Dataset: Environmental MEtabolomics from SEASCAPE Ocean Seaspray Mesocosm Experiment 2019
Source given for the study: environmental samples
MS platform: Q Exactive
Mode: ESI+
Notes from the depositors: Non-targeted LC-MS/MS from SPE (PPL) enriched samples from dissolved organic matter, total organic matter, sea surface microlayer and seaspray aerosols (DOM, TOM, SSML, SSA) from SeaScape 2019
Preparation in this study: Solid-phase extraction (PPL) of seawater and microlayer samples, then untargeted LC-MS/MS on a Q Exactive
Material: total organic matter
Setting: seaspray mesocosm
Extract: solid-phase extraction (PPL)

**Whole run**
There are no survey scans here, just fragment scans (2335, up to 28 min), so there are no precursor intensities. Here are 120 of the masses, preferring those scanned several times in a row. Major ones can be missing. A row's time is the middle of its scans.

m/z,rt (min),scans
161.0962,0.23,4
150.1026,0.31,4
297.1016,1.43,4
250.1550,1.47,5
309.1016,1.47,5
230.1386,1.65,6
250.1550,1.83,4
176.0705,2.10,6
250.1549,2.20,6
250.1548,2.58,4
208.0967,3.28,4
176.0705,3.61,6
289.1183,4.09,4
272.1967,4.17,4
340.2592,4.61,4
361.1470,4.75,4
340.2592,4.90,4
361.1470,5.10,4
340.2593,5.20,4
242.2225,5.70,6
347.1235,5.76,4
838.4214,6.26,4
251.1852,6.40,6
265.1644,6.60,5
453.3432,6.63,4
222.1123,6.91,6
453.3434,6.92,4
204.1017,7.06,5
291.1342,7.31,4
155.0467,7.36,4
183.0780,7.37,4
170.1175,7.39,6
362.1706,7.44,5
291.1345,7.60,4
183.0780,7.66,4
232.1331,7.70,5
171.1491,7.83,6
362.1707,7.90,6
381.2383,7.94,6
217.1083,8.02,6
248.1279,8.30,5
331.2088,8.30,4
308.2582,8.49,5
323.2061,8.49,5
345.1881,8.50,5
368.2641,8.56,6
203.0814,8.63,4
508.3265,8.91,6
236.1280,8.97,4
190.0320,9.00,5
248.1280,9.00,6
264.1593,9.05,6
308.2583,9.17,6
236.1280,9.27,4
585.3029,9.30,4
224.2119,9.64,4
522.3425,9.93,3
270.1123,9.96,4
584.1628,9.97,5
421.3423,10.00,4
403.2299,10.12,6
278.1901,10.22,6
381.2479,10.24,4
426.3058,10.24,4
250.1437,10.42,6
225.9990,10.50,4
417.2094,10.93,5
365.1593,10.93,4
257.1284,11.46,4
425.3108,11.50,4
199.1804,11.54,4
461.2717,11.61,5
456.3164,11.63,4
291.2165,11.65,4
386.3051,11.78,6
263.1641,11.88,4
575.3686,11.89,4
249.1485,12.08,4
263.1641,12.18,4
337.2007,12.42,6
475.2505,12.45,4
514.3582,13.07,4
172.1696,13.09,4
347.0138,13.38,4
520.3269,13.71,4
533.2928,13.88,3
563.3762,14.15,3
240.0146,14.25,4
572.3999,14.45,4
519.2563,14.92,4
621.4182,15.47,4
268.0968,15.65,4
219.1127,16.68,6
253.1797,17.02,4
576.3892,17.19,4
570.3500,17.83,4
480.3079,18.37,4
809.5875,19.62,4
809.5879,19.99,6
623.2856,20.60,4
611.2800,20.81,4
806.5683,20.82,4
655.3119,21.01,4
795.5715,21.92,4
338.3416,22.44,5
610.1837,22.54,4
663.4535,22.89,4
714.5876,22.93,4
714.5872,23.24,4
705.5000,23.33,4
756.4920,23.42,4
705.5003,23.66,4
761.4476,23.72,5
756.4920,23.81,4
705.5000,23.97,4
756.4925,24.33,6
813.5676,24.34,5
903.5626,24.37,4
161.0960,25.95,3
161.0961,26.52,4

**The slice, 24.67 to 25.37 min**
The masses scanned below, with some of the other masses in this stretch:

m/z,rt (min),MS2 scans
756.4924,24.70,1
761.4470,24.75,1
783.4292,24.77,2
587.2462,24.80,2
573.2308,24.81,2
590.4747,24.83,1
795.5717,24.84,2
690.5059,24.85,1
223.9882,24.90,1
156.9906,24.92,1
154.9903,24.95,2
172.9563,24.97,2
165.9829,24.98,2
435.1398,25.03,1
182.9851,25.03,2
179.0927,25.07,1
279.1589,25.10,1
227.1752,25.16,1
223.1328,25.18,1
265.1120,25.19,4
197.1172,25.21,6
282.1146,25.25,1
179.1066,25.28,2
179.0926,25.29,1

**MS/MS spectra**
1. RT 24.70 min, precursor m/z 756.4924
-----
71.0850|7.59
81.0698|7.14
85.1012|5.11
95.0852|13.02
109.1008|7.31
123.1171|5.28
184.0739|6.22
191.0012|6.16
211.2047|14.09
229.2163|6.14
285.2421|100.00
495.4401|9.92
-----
Probably SQDG 28:0, C37H70O12S, as [M+NH4]+.
Annotated peaks: 71.0850 C5H11+; 81.0698 C6H9+; 85.1012 C6H13+; 95.0852 C7H11+; 109.1008 C8H13+; 123.1171 C9H15+; 191.0012 C6H7O5S+; 211.2047 C14H27O+; 229.2163 C14H29O2+; 285.2421 C17H33O3+; 495.4401 C31H59O4+

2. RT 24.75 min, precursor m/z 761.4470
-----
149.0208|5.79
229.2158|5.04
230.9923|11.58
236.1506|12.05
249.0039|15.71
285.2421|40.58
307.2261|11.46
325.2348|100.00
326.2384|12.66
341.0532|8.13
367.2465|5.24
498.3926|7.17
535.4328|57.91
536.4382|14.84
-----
Appears at about the same time as scan 1, and the two masses fit one molecule, C37H70O12S, as [M+NH4]+ there and [M+Na]+ here. A weak lead: SQDG 28:0, C37H70O12S, [M+Na]+.
Annotated peaks: 149.0208 C6H6NaO3+; 229.2158 C14H29O2+; 249.0039 C6H10NaO7S+; 285.2421 C17H33O3+; 307.2261 C19H31O3+; 325.2348 C17H34NaO4+; 341.0532 C11H17O10S+; 535.4328 C31H60NaO5+

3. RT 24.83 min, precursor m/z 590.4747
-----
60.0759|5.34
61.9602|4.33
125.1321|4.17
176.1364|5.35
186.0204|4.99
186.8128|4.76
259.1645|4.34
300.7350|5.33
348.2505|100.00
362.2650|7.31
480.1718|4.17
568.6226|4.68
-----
C34H65NNaO5+; most likely C34H65NO5 as [M+Na]+. No structure assigned. Likely class: Carboxylic acids and derivatives. A better scan would help confirm this.
Annotated peaks: 125.1321 C9H17+; 348.2505 C19H35NNaO3+

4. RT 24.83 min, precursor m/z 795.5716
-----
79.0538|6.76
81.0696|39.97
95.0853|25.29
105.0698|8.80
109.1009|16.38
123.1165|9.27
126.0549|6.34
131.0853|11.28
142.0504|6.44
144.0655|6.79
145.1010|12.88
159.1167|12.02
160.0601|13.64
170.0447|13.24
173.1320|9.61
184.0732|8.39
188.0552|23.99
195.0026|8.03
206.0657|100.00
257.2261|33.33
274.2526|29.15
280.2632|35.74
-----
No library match. No formula scored well. Fragments with one fitting formula: 173.1320 C13H17+, 170.0447 C7H8NO4+, 160.0601 C6H10NO4+, 159.1167 C12H15+, 145.1010 C11H13+, 144.0655 C6H10NO3+, 131.0853 C10H11+, 126.0549 C6H8NO2+, 123.1165 C9H15+, 109.1009 C8H13+, 105.0698 C8H9+, 95.0853 C7H11+, 81.0696 C6H9+, 79.0538 C6H7+.

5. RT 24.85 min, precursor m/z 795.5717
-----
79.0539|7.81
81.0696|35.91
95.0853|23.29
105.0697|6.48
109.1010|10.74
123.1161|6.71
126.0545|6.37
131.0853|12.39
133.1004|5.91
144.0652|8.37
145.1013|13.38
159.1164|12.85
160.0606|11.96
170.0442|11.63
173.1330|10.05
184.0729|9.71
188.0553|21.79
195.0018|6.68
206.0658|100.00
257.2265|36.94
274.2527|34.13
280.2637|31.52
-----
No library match. No formula scored well. Fragments with one fitting formula: 160.0606 C6H10NO4+, 159.1164 C12H15+, 145.1013 C11H13+, 144.0652 C6H10NO3+, 131.0853 C10H11+, 126.0545 C6H8NO2+, 109.1010 C8H13+, 105.0697 C8H9+, 95.0853 C7H11+, 81.0696 C6H9+, 79.0539 C6H7+.

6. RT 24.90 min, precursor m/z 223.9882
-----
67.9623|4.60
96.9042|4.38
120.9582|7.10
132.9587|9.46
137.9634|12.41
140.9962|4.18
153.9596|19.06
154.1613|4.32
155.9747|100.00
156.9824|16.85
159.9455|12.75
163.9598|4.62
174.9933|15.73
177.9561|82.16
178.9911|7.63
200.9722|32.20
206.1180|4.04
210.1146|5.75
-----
Reads as inorganic or metal-containing ion.

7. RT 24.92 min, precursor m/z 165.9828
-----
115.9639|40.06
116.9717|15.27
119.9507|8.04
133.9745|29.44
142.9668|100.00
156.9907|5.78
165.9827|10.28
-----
Reads as inorganic or metal-containing ion.

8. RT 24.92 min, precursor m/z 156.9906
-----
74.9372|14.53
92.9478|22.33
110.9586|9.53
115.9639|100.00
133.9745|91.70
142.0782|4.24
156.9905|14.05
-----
Reads as inorganic or metal-containing ion.

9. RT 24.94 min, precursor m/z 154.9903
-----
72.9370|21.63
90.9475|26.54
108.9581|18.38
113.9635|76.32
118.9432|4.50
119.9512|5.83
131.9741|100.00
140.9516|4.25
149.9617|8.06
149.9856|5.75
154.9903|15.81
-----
Reads as inorganic or metal-containing ion.

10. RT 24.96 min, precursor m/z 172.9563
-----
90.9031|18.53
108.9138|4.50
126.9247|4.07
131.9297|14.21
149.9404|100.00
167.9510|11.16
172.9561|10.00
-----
Reads as inorganic or metal-containing ion.

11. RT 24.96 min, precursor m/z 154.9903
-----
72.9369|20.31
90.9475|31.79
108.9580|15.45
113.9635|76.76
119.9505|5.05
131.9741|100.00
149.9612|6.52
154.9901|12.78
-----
Reads as inorganic or metal-containing ion.

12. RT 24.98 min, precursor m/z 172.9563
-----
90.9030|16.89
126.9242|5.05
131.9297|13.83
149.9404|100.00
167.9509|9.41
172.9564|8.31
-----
Reads as inorganic or metal-containing ion.

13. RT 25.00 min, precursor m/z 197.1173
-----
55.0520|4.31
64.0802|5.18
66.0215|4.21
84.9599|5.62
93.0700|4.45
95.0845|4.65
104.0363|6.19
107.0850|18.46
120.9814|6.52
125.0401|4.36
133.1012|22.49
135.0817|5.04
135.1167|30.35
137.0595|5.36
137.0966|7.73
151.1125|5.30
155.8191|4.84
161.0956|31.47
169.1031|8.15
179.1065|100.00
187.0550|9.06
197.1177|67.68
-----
Likely Loliolide, CC1(C)CC(O)CC2(C)OC(=O)C=C12 (C11H16O3, [M+H]+). Likely class: Benzofurans.
Ranked candidates for C11H16O3 [M+H]+: 0.81 Loliolide, CC1(C)CC(O)CC2(C)OC(=O)C=C12; 0.19 none of these
Annotated peaks: 93.0700 C7H9+; 95.0845 C7H11+; 107.0850 C8H11+ (C3H6O3 lost); 133.1012 C10H13+ (CH2O2 + H2O lost); 135.1167 C10H15+ (CH2O3 lost); 137.0595 C8H9O2+ (C3H8O lost); 137.0966 C9H13O+ (C2H4O2 lost); 151.1125 C10H15O+ (CH2O2 lost); 161.0956 C11H13O+ (2 H2O lost); 179.1065 C11H15O2+ (H2O lost); 197.1177 C11H17O3+ precursor

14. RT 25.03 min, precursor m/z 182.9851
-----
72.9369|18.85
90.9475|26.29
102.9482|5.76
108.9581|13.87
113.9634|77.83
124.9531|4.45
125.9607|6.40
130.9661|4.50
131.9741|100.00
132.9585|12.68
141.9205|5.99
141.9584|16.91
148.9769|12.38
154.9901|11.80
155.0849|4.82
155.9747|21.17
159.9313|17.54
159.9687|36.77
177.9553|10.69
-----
Reads as inorganic or metal-containing ion.

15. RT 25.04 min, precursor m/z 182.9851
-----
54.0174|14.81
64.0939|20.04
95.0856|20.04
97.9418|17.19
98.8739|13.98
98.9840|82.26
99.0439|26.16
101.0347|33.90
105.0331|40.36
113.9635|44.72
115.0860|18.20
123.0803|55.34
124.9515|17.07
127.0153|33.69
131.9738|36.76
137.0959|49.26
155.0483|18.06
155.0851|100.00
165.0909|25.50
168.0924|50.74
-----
Reads as inorganic or metal-containing ion. A better scan would help confirm this.

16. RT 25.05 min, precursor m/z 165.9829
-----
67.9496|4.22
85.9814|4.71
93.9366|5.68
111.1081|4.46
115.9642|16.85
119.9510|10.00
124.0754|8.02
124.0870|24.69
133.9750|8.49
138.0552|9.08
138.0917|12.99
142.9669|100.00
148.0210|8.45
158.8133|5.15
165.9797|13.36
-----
Reads as inorganic or metal-containing ion. A better scan would help confirm this.

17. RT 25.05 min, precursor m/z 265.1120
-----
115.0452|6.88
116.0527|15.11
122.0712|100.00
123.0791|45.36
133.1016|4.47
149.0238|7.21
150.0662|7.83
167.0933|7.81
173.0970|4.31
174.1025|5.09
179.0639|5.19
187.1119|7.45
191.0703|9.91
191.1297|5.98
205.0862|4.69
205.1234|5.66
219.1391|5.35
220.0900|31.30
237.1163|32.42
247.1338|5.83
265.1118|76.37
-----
Ion formula probably C12H17N4OS+.
Annotated peaks: 116.0527 C5H10NS+; 122.0712 C6H8N3+; 123.0791 C6H9N3+•; 133.1016 C10H13+; 150.0662 C7H8N3O+; 167.0933 C7H11N4O+ (C5H6S lost); 174.1025 C10H12N3+ (C2H5NOS lost); 179.0639 C9H11N2S+ (C3H6N2O lost); 191.1297 C10H15N4+ (C2H2OS lost); 220.0900 C11H14N3S+ (CH3NO lost); 237.1163 C11H17N4S+ (CO lost); 265.1118 C12H17N4OS+ precursor

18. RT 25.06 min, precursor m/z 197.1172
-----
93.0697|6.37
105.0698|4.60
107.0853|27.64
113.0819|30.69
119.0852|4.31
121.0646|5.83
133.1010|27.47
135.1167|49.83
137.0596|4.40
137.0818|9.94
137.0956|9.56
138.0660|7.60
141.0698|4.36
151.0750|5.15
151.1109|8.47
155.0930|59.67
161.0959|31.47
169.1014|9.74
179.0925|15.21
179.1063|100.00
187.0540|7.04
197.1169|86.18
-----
Tentatively Loliolide, CC1(C)CC(O)CC2(C)OC(=O)C=C12 (C11H16O3, [M+H]+).
Ranked candidates for C11H16O3 [M+H]+: 0.60 Loliolide, CC1(C)CC(O)CC2(C)OC(=O)C=C12; 0.40 none of these
Annotated peaks: 93.0697 C7H9+; 105.0698 C8H9+ (C3H8O3 lost); 107.0853 C8H11+ (C3H6O3 lost); 119.0852 C9H11+ (C2H6O3 lost); 121.0646 C8H9O+ (C3H8O2 lost); 133.1010 C10H13+ (CH2O2 + H2O lost); 135.1167 C10H15+ (CH2O3 lost); 137.0596 C8H9O2+ (C3H8O lost); 137.0956 C9H13O+ (C2H4O2 lost); 151.0750 C9H11O2+ (C2H6O lost); 151.1109 C10H15O+ (CH2O2 lost); 161.0959 C11H13O+ (2 H2O lost); 179.1063 C11H15O2+ (H2O lost); 197.1169 C11H17O3+ precursor

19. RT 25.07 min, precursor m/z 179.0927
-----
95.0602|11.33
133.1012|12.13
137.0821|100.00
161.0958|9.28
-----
Ion formula probably C8H11N4O+.
Annotated peaks: 95.0602 C5H7N2+ (C3H4N2O lost); 137.0821 C6H9N4+ (C2H2O lost)

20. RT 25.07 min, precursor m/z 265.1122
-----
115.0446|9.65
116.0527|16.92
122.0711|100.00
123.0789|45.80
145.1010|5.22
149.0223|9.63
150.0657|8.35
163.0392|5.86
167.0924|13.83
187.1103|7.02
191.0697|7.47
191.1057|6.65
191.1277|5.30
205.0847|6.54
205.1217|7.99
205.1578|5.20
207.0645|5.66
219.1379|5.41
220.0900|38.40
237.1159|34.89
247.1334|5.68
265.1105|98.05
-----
Ion formula probably C12H17N4OS+.
Annotated peaks: 116.0527 C5H10NS+; 122.0711 C6H8N3+; 123.0789 C6H9N3+•; 150.0657 C7H8N3O+; 167.0924 C7H11N4O+ (C5H6S lost); 220.0900 C11H14N3S+ (CH3NO lost); 237.1159 C11H17N4S+ (CO lost); 265.1105 C12H17N4OS+ precursor

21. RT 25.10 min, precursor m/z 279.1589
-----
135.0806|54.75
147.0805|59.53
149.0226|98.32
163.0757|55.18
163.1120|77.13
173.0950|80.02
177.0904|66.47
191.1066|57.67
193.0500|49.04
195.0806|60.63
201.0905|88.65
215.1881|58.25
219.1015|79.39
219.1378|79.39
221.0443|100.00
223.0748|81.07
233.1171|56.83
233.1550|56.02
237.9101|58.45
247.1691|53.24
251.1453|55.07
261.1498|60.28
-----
The ion is C16H23O4+.
Annotated peaks: 135.0806 C9H11O+; 147.0805 C10H11O+; 149.0226 C8H5O3+; 163.0757 C10H11O2+; 163.1120 C11H15O+; 173.0950 C12H13O+; 177.0904 C11H13O2+; 191.1066 C12H15O2+ (C4H8O2 lost); 193.0500 C10H9O4+ (C6H14 lost); 195.0806 C14H11O+; 201.0905 C13H13O2+; 219.1015 C13H15O3+ (C3H8O lost); 219.1378 C14H19O2+ (C2H4O2 lost); 233.1171 C14H17O3+ (C2H6O lost)

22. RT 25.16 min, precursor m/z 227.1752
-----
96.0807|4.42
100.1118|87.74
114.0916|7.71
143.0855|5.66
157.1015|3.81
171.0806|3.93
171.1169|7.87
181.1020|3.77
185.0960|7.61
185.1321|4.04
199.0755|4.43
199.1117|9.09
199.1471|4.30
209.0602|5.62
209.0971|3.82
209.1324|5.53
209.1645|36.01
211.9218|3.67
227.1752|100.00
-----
The ion is C12H23N2O2+. A better scan would help confirm this.
Annotated peaks: 96.0807 C6H10N+; 100.1118 C6H14N+; 114.0916 C6H12NO+; 209.1645 C12H21N2O+ (H2O lost); 227.1752 C12H23N2O2+ precursor

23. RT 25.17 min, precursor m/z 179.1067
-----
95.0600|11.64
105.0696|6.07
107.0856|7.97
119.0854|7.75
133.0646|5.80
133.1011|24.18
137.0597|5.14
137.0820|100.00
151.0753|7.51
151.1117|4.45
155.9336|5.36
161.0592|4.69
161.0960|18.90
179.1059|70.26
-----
The ion is C11H15O2+.

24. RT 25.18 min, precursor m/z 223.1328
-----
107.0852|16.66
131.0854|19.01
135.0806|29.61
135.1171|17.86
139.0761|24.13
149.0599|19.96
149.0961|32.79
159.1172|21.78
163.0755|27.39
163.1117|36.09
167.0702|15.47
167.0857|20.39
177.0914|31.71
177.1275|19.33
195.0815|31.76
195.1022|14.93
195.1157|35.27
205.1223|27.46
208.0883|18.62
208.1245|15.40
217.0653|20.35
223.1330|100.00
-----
C13H19O3+; most likely C13H18O3 as [M+H]+. No structure assigned.
Ranked candidates for C13H18O3 [M+H]+: 0.07 CC1(C)CC(=O)C2=C(C1)OC1OCCCC21; 0.03 CC1(C)CC(=O)C2=C(C1)OC1(C)OCCC21; 0.90 none of these
Annotated peaks: 107.0852 C8H11+; 131.0854 C10H11+ (C3H8O3 lost); 135.0806 C9H11O+ (C4H8O2 lost); 135.1171 C10H15+ (C3H4O3 lost); 139.0761 C8H11O2+ (C5H8O lost); 149.0599 C9H9O2+ (C4H10O lost); 149.0961 C10H13O+ (C3H6O2 lost); 159.1172 C12H15+ (CH2O2 + H2O lost); 163.0755 C10H11O2+ (C3H8O lost); 163.1117 C11H15O+ (C2H4O2 lost); 167.0702 C9H11O3+ (C4H8 lost); 177.0914 C11H13O2+ (C2H6O lost); 177.1275 C12H17O+ (CH2O2 lost); 195.1022 C11H15O3+ (C2H4 lost); 205.1223 C13H17O2+ (H2O lost); 223.1330 C13H19O3+ precursor

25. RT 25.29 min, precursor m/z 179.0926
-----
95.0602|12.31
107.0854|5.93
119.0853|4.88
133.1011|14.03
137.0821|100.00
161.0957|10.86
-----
Ion formula probably C8H11N4O+.
Annotated peaks: 95.0602 C5H7N2+ (C3H4N2O lost); 137.0821 C6H9N4+ (C2H2O lost)

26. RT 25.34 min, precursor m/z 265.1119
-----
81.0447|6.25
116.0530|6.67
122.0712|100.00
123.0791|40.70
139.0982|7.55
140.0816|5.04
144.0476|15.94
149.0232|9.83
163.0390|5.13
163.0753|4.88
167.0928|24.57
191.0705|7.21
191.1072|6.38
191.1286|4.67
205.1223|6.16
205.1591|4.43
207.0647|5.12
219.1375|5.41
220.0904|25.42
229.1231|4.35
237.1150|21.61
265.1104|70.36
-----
Ion formula probably C12H17N4OS+.
Annotated peaks: 81.0447 C4H5N2+; 116.0530 C5H10NS+; 122.0712 C6H8N3+; 123.0791 C6H9N3+•; 139.0982 C6H11N4+; 140.0816 C6H10N3O+; 144.0476 C6H10NOS+; 167.0928 C7H11N4O+ (C5H6S lost); 191.1286 C10H15N4+ (C2H2OS lost); 220.0904 C11H14N3S+ (CH3NO lost); 265.1104 C12H17N4OS+ precursor

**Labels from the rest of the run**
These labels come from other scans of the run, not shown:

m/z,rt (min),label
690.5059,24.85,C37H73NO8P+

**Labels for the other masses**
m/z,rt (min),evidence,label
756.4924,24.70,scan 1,"likely SQDG 28:0, C37H70O12S [M+NH4]+"
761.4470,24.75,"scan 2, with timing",probably [M+Na]+ of the molecule that gives 756.4924 (likely SQDG 28:0)
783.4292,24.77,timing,probably [M+2Na-H]+ of the molecule that gives 756.4924 (likely SQDG 28:0)
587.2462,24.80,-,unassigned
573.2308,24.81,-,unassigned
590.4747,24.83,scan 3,probably C34H65NO5 [M+Na]+
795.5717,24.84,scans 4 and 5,unassigned
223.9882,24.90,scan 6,probably an inorganic or metal-containing ion
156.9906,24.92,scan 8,probably an inorganic or metal-containing ion
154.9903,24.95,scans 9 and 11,probably an inorganic or metal-containing ion
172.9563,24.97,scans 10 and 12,probably an inorganic or metal-containing ion
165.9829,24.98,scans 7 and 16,probably an inorganic or metal-containing ion
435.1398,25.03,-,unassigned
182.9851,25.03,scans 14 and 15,probably an inorganic or metal-containing ion
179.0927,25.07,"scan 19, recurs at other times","tentatively C8H11N4O+ (perhaps background, or a peak's tail)"
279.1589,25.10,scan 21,C16H23O4+
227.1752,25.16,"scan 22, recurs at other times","probably C12H23N2O2+ (perhaps background, or a peak's tail)"
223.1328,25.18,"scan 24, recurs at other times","probably C13H18O3 [M+H]+ (perhaps background, or a peak's tail)"
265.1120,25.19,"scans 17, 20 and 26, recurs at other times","tentatively C12H17N4OS+ (perhaps background, or a peak's tail)"
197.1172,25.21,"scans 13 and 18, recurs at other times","likely Loliolide, C11H16O3 [M+H]+ (perhaps background, or a peak's tail)"
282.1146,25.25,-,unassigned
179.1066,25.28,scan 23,probably C11H15O2+
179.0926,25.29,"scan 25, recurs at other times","tentatively C8H11N4O+ (perhaps background, or a peak's tail)"

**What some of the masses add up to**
- At 24.70 min, 3 masses probably come from one molecule, likely SQDG 28:0 (C37H70O12S): 756.4924 [M+NH4]+, 761.4470 [M+Na]+ and 783.4292 [M+2Na-H]+.